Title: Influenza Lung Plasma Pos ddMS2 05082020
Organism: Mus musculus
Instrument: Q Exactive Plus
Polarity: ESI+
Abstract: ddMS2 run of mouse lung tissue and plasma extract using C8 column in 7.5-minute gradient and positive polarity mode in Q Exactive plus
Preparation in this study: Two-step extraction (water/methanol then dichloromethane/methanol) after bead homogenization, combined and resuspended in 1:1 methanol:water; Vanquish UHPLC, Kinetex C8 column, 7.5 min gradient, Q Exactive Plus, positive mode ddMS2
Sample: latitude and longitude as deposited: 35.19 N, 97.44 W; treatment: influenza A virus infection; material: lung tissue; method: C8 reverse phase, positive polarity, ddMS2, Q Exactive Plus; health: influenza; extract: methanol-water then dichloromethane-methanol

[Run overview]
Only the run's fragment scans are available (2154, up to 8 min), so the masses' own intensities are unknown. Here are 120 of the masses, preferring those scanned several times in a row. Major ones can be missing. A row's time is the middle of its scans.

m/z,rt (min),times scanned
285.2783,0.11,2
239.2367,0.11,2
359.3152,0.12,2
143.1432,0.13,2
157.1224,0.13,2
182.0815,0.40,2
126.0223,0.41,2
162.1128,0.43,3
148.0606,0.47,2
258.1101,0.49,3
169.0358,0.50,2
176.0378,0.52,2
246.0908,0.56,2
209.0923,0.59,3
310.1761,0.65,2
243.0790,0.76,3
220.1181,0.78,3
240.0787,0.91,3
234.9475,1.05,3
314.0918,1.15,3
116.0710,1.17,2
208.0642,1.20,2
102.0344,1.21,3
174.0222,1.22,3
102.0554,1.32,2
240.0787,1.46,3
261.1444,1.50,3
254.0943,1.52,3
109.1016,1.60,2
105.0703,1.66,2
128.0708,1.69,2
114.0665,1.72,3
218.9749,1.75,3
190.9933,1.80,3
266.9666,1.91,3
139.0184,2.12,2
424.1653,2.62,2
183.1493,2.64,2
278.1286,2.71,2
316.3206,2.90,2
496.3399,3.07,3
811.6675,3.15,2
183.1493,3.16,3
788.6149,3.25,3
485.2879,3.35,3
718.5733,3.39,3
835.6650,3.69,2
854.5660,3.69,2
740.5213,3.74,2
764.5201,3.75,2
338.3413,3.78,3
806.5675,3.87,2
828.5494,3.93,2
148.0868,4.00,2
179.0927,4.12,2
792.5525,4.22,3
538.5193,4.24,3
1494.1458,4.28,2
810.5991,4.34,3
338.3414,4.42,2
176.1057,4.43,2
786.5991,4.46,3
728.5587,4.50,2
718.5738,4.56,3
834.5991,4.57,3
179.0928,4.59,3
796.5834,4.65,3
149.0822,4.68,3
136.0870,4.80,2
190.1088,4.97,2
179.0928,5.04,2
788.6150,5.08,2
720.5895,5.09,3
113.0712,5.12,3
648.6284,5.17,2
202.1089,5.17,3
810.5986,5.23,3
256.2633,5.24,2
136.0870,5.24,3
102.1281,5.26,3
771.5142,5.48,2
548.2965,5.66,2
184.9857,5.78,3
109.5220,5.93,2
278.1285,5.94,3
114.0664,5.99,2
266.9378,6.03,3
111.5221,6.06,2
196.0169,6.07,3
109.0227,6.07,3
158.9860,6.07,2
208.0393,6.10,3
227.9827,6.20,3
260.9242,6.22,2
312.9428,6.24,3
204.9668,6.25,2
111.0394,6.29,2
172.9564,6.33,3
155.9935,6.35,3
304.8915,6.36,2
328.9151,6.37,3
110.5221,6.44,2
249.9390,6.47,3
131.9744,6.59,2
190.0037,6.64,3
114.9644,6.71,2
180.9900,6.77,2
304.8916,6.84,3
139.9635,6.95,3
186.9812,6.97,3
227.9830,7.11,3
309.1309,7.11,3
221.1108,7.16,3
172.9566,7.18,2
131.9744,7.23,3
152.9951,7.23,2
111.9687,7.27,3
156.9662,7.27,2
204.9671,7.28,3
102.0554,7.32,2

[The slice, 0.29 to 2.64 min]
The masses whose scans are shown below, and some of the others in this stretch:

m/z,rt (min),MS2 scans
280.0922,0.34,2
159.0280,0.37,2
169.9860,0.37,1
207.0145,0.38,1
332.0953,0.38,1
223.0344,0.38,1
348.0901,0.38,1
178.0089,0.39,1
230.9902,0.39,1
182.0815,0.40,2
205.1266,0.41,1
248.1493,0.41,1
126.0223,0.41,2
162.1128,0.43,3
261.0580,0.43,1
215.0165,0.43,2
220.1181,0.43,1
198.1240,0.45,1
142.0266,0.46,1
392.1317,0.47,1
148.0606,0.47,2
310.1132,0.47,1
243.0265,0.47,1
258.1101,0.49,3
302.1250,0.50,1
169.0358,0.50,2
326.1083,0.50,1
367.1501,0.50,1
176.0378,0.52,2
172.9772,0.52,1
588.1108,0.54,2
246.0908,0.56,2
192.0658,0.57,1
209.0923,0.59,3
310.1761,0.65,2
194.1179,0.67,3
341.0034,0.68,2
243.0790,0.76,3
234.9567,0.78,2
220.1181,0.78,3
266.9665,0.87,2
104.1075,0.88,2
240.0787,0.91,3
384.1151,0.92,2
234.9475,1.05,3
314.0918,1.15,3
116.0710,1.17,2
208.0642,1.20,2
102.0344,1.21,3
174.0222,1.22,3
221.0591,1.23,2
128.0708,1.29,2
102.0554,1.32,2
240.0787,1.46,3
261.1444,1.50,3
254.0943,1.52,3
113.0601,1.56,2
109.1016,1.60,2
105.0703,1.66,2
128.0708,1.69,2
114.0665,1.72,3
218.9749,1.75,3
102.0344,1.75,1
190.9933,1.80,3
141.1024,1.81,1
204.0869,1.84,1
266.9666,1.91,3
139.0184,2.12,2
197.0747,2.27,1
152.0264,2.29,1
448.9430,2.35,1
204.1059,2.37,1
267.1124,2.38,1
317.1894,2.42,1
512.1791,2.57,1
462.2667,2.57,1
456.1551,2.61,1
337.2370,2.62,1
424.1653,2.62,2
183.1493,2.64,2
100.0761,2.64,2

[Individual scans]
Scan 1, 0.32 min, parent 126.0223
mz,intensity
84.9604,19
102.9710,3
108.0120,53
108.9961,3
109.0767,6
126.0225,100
C2H7NO3S, seen as [M+H]+; assigned to Taurine, NCCS(=O)(=O)O. Confidence 0.97. Likely class: Organic sulfonic acids and derivatives.
Candidates for C2H7NO3S [M+H]+, with the chance of each:
- Taurine, NCCS(=O)(=O)O 97%
- something else 3%
Fragment ions:
- 108.0120 C2H6NO2S+ (loss of H2O)
- 108.9961 C2H5O3S+ (loss of NH3)
- 126.0225 C2H8NO3S+ (precursor)

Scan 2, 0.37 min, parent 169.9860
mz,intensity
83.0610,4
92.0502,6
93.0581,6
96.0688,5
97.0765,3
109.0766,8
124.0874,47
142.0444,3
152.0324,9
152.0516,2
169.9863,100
Elutes with scan 1, and the two masses fit one molecule, C2H7NO3S, as [M+H]+ there and [M+2Na-H]+ here. From this scan alone: No formula scored well. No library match.

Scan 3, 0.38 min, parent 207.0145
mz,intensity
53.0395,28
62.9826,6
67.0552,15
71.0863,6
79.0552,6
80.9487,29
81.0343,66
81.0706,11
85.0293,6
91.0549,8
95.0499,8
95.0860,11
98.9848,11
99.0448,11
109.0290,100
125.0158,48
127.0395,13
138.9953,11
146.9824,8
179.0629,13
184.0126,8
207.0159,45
Ion formula probably C5H9KN2NaO3+. Another ion of the same compound would help confirm this. Confidence 0.52.
Fragment ions:
- 53.0395 C4H5+
- 67.0552 C5H7+
- 81.0343 C5H5O+
- 85.0293 C4H5O2+
- 99.0448 C5H7O2+
- 146.9824 C4H5KNaO2+ (loss of CH4N2O)
- 207.0159 C5H9KN2NaO3+ (precursor)

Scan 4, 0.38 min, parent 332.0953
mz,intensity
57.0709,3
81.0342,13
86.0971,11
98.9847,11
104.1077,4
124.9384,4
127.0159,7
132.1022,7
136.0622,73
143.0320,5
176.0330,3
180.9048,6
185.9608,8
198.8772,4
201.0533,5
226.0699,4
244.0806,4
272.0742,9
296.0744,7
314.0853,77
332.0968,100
[M+Na]+ of C11H19NO9; best candidate, uncertain: N-acetylneuraminate, CC(=O)NC1C(O)CC(O)(C(=O)O)OC1C(O)C(O)CO. Confidence 0.60. Likely class: Organooxygen compounds.
Candidates for C11H19NO9 [M+Na]+, with the chance of each:
- N-acetylneuraminate, CC(=O)NC1C(O)CC(O)(C(=O)O)OC1C(O)C(O)CO 60%
- Aceneuramic acid, CC(=O)NC(C(O)CC(=O)C(=O)O)C(O)C(O)C(O)CO 6%
- CC(=O)NC(O)(CC(=O)C(=O)O)CC(O)C(O)C(O)CO 4%
- CC(=O)NC1CC(O)(C(=O)O)OC(C(O)C(O)CO)C1O 3%
- something else 27%
Fragment ions:
- 57.0709 C4H9+
- 81.0342 C5H5O+
- 86.0971 C5H12N+
- 104.1077 C5H14NO+
- 132.1022 C6H14NO2+
- 143.0320 C4H8NaO4+
- 226.0699 C8H13NNaO5+
- 244.0806 C8H15NNaO6+ (loss of C3H4O3)
- 314.0853 C11H17NNaO8+ (loss of H2O)
- 332.0968 C11H19NNaO9+ (precursor)

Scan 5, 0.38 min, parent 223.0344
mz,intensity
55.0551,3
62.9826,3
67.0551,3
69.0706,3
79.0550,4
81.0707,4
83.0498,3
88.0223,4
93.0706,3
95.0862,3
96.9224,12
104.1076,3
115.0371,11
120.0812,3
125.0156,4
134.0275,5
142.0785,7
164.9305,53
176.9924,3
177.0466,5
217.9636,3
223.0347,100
Ion formula probably C5H13NaO6P+. The call may need more than this one scan.

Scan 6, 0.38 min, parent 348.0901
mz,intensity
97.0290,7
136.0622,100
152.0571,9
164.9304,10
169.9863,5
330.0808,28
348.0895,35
Likely N-Glycolylneuraminic acid, O=C(CO)NC1C(O)CC(O)(C(=O)O)OC1C(O)C(O)CO (C11H19NO10, [M+Na]+). A better scan would help confirm this. Confidence 0.77.
Candidates for C11H19NO10 [M+Na]+, with the chance of each:
- N-Glycolylneuraminic acid, O=C(CO)NC1C(O)CC(O)(C(=O)O)OC1C(O)C(O)CO 77%
- something else 23%
Fragment ions:
- 97.0290 C5H5O2+
- 136.0622 C4H10NO4+
- 152.0571 C4H10NO5+
- 330.0808 C11H17NNaO9+ (loss of H2O)
- 348.0895 C11H19NNaO10+ (precursor)

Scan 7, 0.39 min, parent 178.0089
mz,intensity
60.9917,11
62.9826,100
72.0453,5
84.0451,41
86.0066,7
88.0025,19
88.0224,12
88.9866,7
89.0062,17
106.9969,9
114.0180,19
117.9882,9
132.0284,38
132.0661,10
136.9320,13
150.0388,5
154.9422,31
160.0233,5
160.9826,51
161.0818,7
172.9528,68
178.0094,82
Reads as inorganic or metal-containing ion. A better scan would help confirm this. Confidence 0.78.

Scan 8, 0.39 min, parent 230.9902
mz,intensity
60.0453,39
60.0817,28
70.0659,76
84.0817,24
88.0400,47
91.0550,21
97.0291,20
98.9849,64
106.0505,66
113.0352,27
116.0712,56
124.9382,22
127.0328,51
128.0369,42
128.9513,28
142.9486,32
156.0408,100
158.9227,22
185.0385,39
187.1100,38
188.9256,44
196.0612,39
No formula scored well. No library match.

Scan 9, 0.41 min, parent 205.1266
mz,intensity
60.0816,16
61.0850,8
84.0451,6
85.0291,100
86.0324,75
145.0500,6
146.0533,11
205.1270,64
Ion formula C9H18NO4+; adduct and structure open. Confidence 0.98. Likely class: Carboxylic acids and derivatives. What was isolated is the M+1 isotope of that ion.

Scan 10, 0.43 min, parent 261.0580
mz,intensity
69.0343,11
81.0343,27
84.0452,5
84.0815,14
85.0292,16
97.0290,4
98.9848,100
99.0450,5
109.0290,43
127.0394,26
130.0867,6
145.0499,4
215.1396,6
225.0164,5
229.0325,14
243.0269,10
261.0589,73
Precursor loses CH4O to 229.0325. Fragments with one fitting formula: 109.0290 C6H5O2+, 85.0292 C4H5O2+, 81.0343 C5H5O+, 69.0343 C4H5O+. No formula scored well. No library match.

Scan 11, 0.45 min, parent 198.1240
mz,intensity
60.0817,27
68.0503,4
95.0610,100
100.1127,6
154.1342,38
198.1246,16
Likely Hercynine, C[N+](C)(C)C(Cc1cnc[nH]1)C(=O)[O-] (C9H15N3O2, [M+H]+). Confidence 0.71. Likely class: Carboxylic acids and derivatives.
Candidates for C9H15N3O2 [M+H]+, with the chance of each:
- Hercynine, C[N+](C)(C)C(Cc1cnc[nH]1)C(=O)[O-] 71%
- something else 29%
Fragment ions:
- 60.0817 C3H10N+ protonated trimethylamine
- 68.0503 C4H6N+
- 95.0610 C5H7N2+
- 100.1127 C6H14N+ (loss of C3H2N2O2)
- 154.1342 C8H16N3+ (loss of CO2)
- 198.1246 C9H16N3O2+ (precursor)

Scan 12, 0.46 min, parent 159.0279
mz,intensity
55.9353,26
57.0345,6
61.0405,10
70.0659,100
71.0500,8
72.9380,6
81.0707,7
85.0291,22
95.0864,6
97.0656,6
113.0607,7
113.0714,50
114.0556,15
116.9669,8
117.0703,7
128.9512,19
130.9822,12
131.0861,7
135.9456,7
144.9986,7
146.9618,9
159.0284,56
Reads as inorganic or metal-containing ion. A better scan would help confirm this. Confidence 0.78.

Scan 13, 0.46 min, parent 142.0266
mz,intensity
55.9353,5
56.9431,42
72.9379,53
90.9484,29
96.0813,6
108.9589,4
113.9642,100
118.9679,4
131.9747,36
Reads as inorganic or metal-containing ion. Confidence 0.80.

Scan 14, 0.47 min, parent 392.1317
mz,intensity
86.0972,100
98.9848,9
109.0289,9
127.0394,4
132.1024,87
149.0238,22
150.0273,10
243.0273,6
Fragments with one fitting formula: 132.1024 C6H14NO2+, 109.0289 C6H5O2+, 86.0972 C5H12N+. Tentative formulas, best first: C17H23NNaO8+, score 0.21. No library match.

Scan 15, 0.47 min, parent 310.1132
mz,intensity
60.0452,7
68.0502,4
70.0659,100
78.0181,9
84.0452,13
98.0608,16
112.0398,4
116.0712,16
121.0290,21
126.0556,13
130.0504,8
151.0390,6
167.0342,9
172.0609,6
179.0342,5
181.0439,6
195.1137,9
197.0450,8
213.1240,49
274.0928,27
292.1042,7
Likely N-acetylneuraminate, CC(=O)NC1C(O)CC(O)(C(=O)O)OC1C(O)C(O)CO or a close isomer (C11H19NO9, [M+H]+). Confidence 0.86. Likely class: Organooxygen compounds.
Candidates for C11H19NO9 [M+H]+, with the chance of each:
- N-acetylneuraminate, CC(=O)NC1C(O)CC(O)(C(=O)O)OC1C(O)C(O)CO 46%
- Aceneuramic acid, CC(=O)NC(C(O)CC(=O)C(=O)O)C(O)C(O)C(O)CO 9%
- CC(=O)NC(C(O)C(O)CO)C1OC(O)(C(=O)O)CC1O 5%
- something else 40%
Fragment ions:
- 60.0452 C2H6NO+
- 68.0502 C4H6N+
- 70.0659 C4H8N+
- 78.0181 CH4NO3+
- 84.0452 C4H6NO+
- 98.0608 C5H8NO+
- 112.0398 C5H6NO2+
- 116.0712 C5H10NO2+
- 121.0290 C7H5O2+
- 126.0556 C6H8NO2+
- 130.0504 C5H8NO3+
- 151.0390 C8H7O3+
- 167.0342 C8H7O4+
- 172.0609 C7H10NO4+
- 179.0342 C9H7O4+
- 197.0450 C9H9O5+
- 274.0928 C11H16NO7+ (loss of 2 H2O)
- 292.1042 C11H18NO8+ (loss of H2O)

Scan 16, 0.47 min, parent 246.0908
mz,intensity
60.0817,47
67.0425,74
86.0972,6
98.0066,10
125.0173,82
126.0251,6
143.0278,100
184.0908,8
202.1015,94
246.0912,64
Ion C9H16N3O3S+, likely [M]+ of C9H16N3O3S; structure open. Confidence 0.81. Likely class: Carboxylic acids and derivatives.
Candidates, with the chance of each:
- C[N+](C)(C)C(C(=O)[O-])C(O)c1c[nH]c(=S)[nH]1 as [M+H]+ 27%
- C[N+](C)(C)C(Cc1cnc(SO)[nH]1)C(=O)O as [M]+ 21%
- something else 52%
Fragment ions:
- 60.0817 C3H10N+
- 86.0972 C5H12N+
- 98.0066 C4H4NS+
- 125.0173 C5H5N2S+
- 143.0278 C5H7N2OS+
- 184.0908 C8H14N3S+ (loss of CH2O3)
- 202.1015 C8H16N3OS+ (loss of CO2)
- 246.0912 C9H16N3O3S+ (precursor)

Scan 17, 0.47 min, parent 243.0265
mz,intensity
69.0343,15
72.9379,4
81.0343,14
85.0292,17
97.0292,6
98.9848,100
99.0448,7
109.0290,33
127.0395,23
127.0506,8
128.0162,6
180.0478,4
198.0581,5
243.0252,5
[M+H-H2O]+ of C6H13O9P; a weak lead is Glucose 6-phosphate, O=P(O)(O)OCC1OC(O)C(O)C(O)C1O or something close to it. Confidence 0.51. Likely class: Organooxygen compounds.
Candidates, with the chance of each:
- Glucose 6-phosphate, O=P(O)(O)OCC1OC(O)C(O)C(O)C1O as [M+H-H2O]+ 13%
- O=P1(O)OCC2OC(O)C(O)C(O)C2O1 as [M+H]+ 5%
- something else 82%
Fragment ions:
- 69.0343 C4H5O+
- 81.0343 C5H5O+
- 85.0292 C4H5O2+
- 97.0292 C5H5O2+
- 98.9848 H4O4P+
- 99.0448 C5H7O2+
- 109.0290 C6H5O2+
- 127.0395 C6H7O3+
- 243.0252 C6H12O8P+ (precursor)

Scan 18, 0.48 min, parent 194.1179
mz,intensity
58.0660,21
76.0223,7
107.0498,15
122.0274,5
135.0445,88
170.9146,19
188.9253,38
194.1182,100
[M]+ of C11H16NO2; a weak lead is (4-carboxyphenyl)methyl-trimethylazanium, C[N+](C)(C)Cc1ccc(C(=O)O)cc1 or something close to it. Confidence 0.51.
Candidates for C11H16NO2 [M]+, with the chance of each:
- (4-carboxyphenyl)methyl-trimethylazanium, C[N+](C)(C)Cc1ccc(C(=O)O)cc1 45%
- (3-carboxyphenyl)methyl-trimethylazanium, C[N+](C)(C)Cc1cccc(C(=O)O)c1 3%
- something else 52%
Fragment ions:
- 58.0660 C3H8N+
- 107.0498 C7H7O+ (loss of C4H9NO)
- 135.0445 C8H7O2+ (loss of C3H9N)
- 194.1182 C11H16NO2+ (precursor)

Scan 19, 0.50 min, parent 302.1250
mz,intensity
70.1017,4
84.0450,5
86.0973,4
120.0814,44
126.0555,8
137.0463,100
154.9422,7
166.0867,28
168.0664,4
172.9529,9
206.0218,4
Fragments with one fitting formula: 126.0555 C6H8NO2+, 120.0814 C8H10N+. No formula scored well. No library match.

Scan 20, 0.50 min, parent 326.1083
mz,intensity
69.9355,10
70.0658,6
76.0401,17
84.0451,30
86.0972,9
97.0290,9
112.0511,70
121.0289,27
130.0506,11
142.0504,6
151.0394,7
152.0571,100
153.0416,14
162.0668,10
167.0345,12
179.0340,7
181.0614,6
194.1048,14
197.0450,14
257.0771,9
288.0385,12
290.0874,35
[M+H]+ of C11H19NO10; best candidate, uncertain: N-Glycolylneuraminic acid, O=C(CO)NC1C(O)CC(O)(C(=O)O)OC1C(O)C(O)CO. A better scan would help confirm this. Confidence 0.54.
Candidates for C11H19NO10 [M+H]+, with the chance of each:
- N-Glycolylneuraminic acid, O=C(CO)NC1C(O)CC(O)(C(=O)O)OC1C(O)C(O)CO 54%
- O=C(CO)NC1(O)C(O)CC(C(=O)O)OC1C(O)C(O)CO 7%
- NC1C(O)CC(OC(=O)CO)(C(=O)O)OC1C(O)C(O)CO 5%
- O=C(CO)NC(C(O)CC(=O)C(=O)O)C(O)C(O)C(O)CO 5%
- O=C(CO)NC1C(O)CC(O)(C(=O)O)OC(C(O)CO)C1O 5%
- something else 24%
Fragment ions:
- 70.0658 C4H8N+
- 76.0401 C2H6NO2+
- 84.0451 C4H6NO+
- 86.0972 C5H12N+
- 97.0290 C5H5O2+
- 121.0289 C7H5O2+
- 130.0506 C5H8NO3+
- 142.0504 C6H8NO3+
- 151.0394 C8H7O3+
- 152.0571 C4H10NO5+
- 167.0345 C8H7O4+
- 179.0340 C9H7O4+
- 197.0450 C9H9O5+

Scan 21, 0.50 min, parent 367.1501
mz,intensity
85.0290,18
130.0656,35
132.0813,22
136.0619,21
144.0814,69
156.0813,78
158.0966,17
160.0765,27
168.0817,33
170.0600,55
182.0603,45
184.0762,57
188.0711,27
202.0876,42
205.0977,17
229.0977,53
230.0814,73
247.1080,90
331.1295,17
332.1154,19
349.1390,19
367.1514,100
The ion at 184.0762 would be the monomer if this is a proton-bound dimer. Precursor loses H2O + NH3 to 332.1154, C6H10O5 to 205.0977. Fragments with one fitting formula: 158.0966 C11H12N+, 156.0813 C11H10N+, 144.0814 C10H10N+, 132.0813 C9H10N+, 130.0656 C9H8N+, 85.0290 C4H5O2+. No formula scored well. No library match.

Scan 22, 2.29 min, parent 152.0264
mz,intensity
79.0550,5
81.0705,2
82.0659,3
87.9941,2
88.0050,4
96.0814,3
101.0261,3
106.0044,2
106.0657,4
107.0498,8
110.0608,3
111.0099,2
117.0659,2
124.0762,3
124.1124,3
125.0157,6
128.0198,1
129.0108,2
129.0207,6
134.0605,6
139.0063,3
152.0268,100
Precursor loses HCN to 125.0157. No formula scored well. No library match.

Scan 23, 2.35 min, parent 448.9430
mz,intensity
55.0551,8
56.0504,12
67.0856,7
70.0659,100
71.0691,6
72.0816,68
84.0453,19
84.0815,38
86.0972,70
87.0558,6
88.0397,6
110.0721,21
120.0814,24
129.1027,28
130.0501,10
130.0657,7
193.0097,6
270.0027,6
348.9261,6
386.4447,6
Fragments with one fitting formula: 130.0657 C9H8N+, 130.0501 C5H8NO3+, 120.0814 C8H10N+, 110.0721 C5H8N3+, 88.0397 C3H6NO2+, 87.0558 C3H7N2O+, 86.0972 C5H12N+, 84.0815 C5H10N+, 84.0453 C4H6NO+, 72.0816 C4H10N+, 70.0659 C4H8N+, 56.0504 C3H6N+, 55.0551 C4H7+. No formula scored well. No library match.

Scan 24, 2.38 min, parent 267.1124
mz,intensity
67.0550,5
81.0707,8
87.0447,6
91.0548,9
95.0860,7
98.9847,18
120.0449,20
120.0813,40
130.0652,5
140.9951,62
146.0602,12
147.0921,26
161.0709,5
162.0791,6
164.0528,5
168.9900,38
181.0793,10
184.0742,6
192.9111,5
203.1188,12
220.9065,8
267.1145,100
Ion C16H15N2O2+, likely [M+H]+ of C16H14N2O2; structure open.

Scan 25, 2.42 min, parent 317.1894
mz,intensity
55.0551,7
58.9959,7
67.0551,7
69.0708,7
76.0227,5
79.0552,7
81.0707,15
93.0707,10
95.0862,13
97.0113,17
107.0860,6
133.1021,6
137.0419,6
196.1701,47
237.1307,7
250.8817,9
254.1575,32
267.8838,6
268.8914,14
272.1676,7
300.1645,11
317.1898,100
Ion formula probably C15H29N2O3S+. Confidence 0.88.
Fragment ions:
- 55.0551 C4H7+
- 58.9959 C2H3S+
- 67.0551 C5H7+
- 69.0708 C5H9+
- 76.0227 C2H6NS+
- 79.0552 C6H7+
- 81.0707 C6H9+
- 93.0707 C7H9+
- 95.0862 C7H11+
- 97.0113 C5H5S+
- 107.0860 C8H11+
- 133.1021 C10H13+
- 137.0419 C8H9S+
- 196.1701 C12H22NO+
- 300.1645 C15H26NO3S+ (loss of NH3)
- 317.1898 C15H29N2O3S+ (precursor)

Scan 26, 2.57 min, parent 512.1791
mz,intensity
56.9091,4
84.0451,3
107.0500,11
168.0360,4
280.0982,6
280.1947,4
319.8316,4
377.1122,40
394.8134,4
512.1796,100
Fragments with one fitting formula: 107.0500 C7H7O+, 84.0451 C4H6NO+. No formula scored well. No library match.

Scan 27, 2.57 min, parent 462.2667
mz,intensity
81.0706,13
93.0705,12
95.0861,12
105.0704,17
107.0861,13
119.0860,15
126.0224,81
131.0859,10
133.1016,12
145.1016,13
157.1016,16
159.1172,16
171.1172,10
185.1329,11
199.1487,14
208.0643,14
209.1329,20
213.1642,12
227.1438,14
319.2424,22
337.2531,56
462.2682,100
Ion formula probably C26H40NO4S+. Confidence 0.64.
Fragment ions:
- 81.0706 C6H9+
- 93.0705 C7H9+
- 95.0861 C7H11+
- 105.0704 C8H9+
- 107.0861 C8H11+
- 119.0860 C9H11+
- 126.0224 C2H8NO3S+
- 131.0859 C10H11+
- 133.1016 C10H13+
- 145.1016 C11H13+
- 157.1016 C12H13+
- 159.1172 C12H15+
- 171.1172 C13H15+
- 185.1329 C14H17+
- 199.1487 C15H19+
- 208.0643 C7H14NO4S+
- 209.1329 C16H17+
- 213.1642 C16H21+
- 227.1438 C16H19O+
- 462.2682 C26H40NO4S+ (precursor)

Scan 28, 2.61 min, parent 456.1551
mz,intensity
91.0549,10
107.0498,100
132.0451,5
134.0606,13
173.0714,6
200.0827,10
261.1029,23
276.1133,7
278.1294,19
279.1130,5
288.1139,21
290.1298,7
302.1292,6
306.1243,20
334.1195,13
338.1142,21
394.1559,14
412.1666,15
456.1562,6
Ion C26H22N3O5+, likely [M+H]+ of C26H21N3O5; structure open. Confidence 0.89.
Candidates for C26H21N3O5 [M+H]+, with the chance of each:
- c2-hydroperoxy-coelenterazine, O=C1N2C=C(c3ccc(O)cc3)N=C(Cc3ccccc3)C2=NC1(Cc1ccc(O)cc1)OO 27%
- coelenterazine dioxetanone, O=C1OOC1(Cc1ccc(O)cc1)Nc1ncc(-c2ccc(O)cc2)nc1Cc1ccccc1 25%
- something else 48%
Fragment ions:
- 91.0549 C7H7+
- 107.0498 C7H7O+
- 132.0451 C8H6NO+
- 134.0606 C8H8NO+
- 173.0714 C10H9N2O+
- 200.0827 C11H10N3O+
- 261.1029 C17H13N2O+
- 278.1294 C17H16N3O+
- 288.1139 C18H14N3O+
- 290.1298 C18H16N3O+
- 306.1243 C18H16N3O2+
- 334.1195 C19H16N3O3+
- 338.1142 C18H16N3O4+
- 394.1559 C25H20N3O2+ (loss of CH2O3)
- 412.1666 C25H22N3O3+ (loss of CO2)
- 456.1562 C26H22N3O5+ (precursor)

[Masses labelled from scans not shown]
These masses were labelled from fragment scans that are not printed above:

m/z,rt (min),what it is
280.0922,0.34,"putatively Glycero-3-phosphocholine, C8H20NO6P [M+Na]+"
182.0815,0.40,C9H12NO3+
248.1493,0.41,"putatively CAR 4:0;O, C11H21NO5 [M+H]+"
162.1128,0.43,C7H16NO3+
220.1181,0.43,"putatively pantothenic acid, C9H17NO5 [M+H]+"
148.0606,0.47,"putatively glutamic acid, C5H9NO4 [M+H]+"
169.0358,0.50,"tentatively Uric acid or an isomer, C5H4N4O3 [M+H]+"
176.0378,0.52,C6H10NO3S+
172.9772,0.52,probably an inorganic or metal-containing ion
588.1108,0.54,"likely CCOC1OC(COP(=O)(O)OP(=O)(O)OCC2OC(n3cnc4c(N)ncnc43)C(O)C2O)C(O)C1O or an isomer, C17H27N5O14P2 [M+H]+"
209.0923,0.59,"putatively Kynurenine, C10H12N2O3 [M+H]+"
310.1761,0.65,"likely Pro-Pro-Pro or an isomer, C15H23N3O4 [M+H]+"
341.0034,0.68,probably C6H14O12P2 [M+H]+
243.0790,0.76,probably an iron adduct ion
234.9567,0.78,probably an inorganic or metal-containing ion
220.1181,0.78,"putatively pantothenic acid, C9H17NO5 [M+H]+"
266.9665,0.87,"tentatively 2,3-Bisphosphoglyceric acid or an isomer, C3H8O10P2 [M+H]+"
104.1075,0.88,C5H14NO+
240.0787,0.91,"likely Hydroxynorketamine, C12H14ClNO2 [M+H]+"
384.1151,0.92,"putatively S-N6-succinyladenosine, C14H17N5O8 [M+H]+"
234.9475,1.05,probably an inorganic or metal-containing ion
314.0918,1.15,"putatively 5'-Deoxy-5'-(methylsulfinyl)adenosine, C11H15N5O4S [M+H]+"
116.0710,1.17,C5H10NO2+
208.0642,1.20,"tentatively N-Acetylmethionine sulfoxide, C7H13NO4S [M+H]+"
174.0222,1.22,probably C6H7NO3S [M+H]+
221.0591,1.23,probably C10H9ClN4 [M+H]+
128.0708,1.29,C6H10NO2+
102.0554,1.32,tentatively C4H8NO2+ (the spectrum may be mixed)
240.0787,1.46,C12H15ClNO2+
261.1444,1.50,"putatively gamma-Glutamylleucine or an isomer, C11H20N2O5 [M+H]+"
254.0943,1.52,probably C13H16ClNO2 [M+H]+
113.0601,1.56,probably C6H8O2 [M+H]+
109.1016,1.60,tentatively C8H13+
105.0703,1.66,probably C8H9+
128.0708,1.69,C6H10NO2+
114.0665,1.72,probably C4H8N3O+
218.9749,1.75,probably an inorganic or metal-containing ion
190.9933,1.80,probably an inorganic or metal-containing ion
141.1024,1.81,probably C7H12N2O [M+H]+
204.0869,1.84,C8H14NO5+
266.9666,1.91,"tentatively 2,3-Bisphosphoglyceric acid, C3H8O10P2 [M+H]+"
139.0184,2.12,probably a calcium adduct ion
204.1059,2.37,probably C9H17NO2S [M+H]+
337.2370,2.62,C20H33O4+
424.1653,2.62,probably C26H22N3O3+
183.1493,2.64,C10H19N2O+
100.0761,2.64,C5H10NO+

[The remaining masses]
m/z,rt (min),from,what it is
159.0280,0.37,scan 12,probably an inorganic or metal-containing ion
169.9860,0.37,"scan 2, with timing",probably [M+2Na-H]+ of the molecule that gives 126.0223 (Taurine)
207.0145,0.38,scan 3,tentatively C5H9KN2NaO3+
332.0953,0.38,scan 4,"tentatively N-acetylneuraminate, C11H19NO9 [M+Na]+"
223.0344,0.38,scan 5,tentatively C5H13NaO6P+
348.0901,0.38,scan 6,"likely N-Glycolylneuraminic acid, C11H19NO10 [M+Na]+"
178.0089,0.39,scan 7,probably an inorganic or metal-containing ion
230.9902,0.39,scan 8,unassigned
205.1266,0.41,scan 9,perhaps an isotope peak of C9H18NO4+
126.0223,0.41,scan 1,"Taurine, C2H7NO3S [M+H]+"
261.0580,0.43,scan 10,unassigned
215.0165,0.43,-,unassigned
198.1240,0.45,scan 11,"likely Hercynine, C9H15N3O2 [M+H]+"
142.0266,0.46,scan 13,probably an inorganic or metal-containing ion
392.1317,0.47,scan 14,unassigned
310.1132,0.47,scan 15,"likely N-acetylneuraminate or an isomer, C11H19NO9 [M+H]+"
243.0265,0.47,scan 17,"tentatively Glucose 6-phosphate or an isomer, C6H13O9P [M+H-H2O]+"
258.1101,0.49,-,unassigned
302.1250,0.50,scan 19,unassigned
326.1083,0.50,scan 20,"tentatively N-Glycolylneuraminic acid, C11H19NO10 [M+H]+"
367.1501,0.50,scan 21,unassigned
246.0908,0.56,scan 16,probably C9H16N3O3S [M]+
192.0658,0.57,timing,probably [M+H-NH3]+ of the molecule that gives 209.0923 (putatively Kynurenine)
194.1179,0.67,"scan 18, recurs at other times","tentatively (4-carboxyphenyl)methyl-trimethylazanium or an isomer, C11H16NO2 [M]+, usually a lab contaminant (perhaps background, or a peak's tail)"
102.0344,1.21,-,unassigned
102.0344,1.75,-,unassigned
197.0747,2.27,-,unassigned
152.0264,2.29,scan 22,unassigned
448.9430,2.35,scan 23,unassigned
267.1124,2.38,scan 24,probably C16H14N2O2 [M+H]+
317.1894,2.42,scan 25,tentatively C15H29N2O3S+
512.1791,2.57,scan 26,unassigned
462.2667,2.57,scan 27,tentatively C26H40NO4S+
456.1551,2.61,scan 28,probably C26H21N3O5 [M+H]+

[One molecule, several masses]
- At 0.41 min, 2 masses probably come from one molecule, Taurine (C2H7NO3S): 126.0223 [M+H]+ and 169.9860 [M+2Na-H]+.
- At 0.59 min, 2 masses probably come from one molecule, putatively Kynurenine (C10H12N2O3): 209.0923 [M+H]+ and 192.0658 [M+H-NH3]+.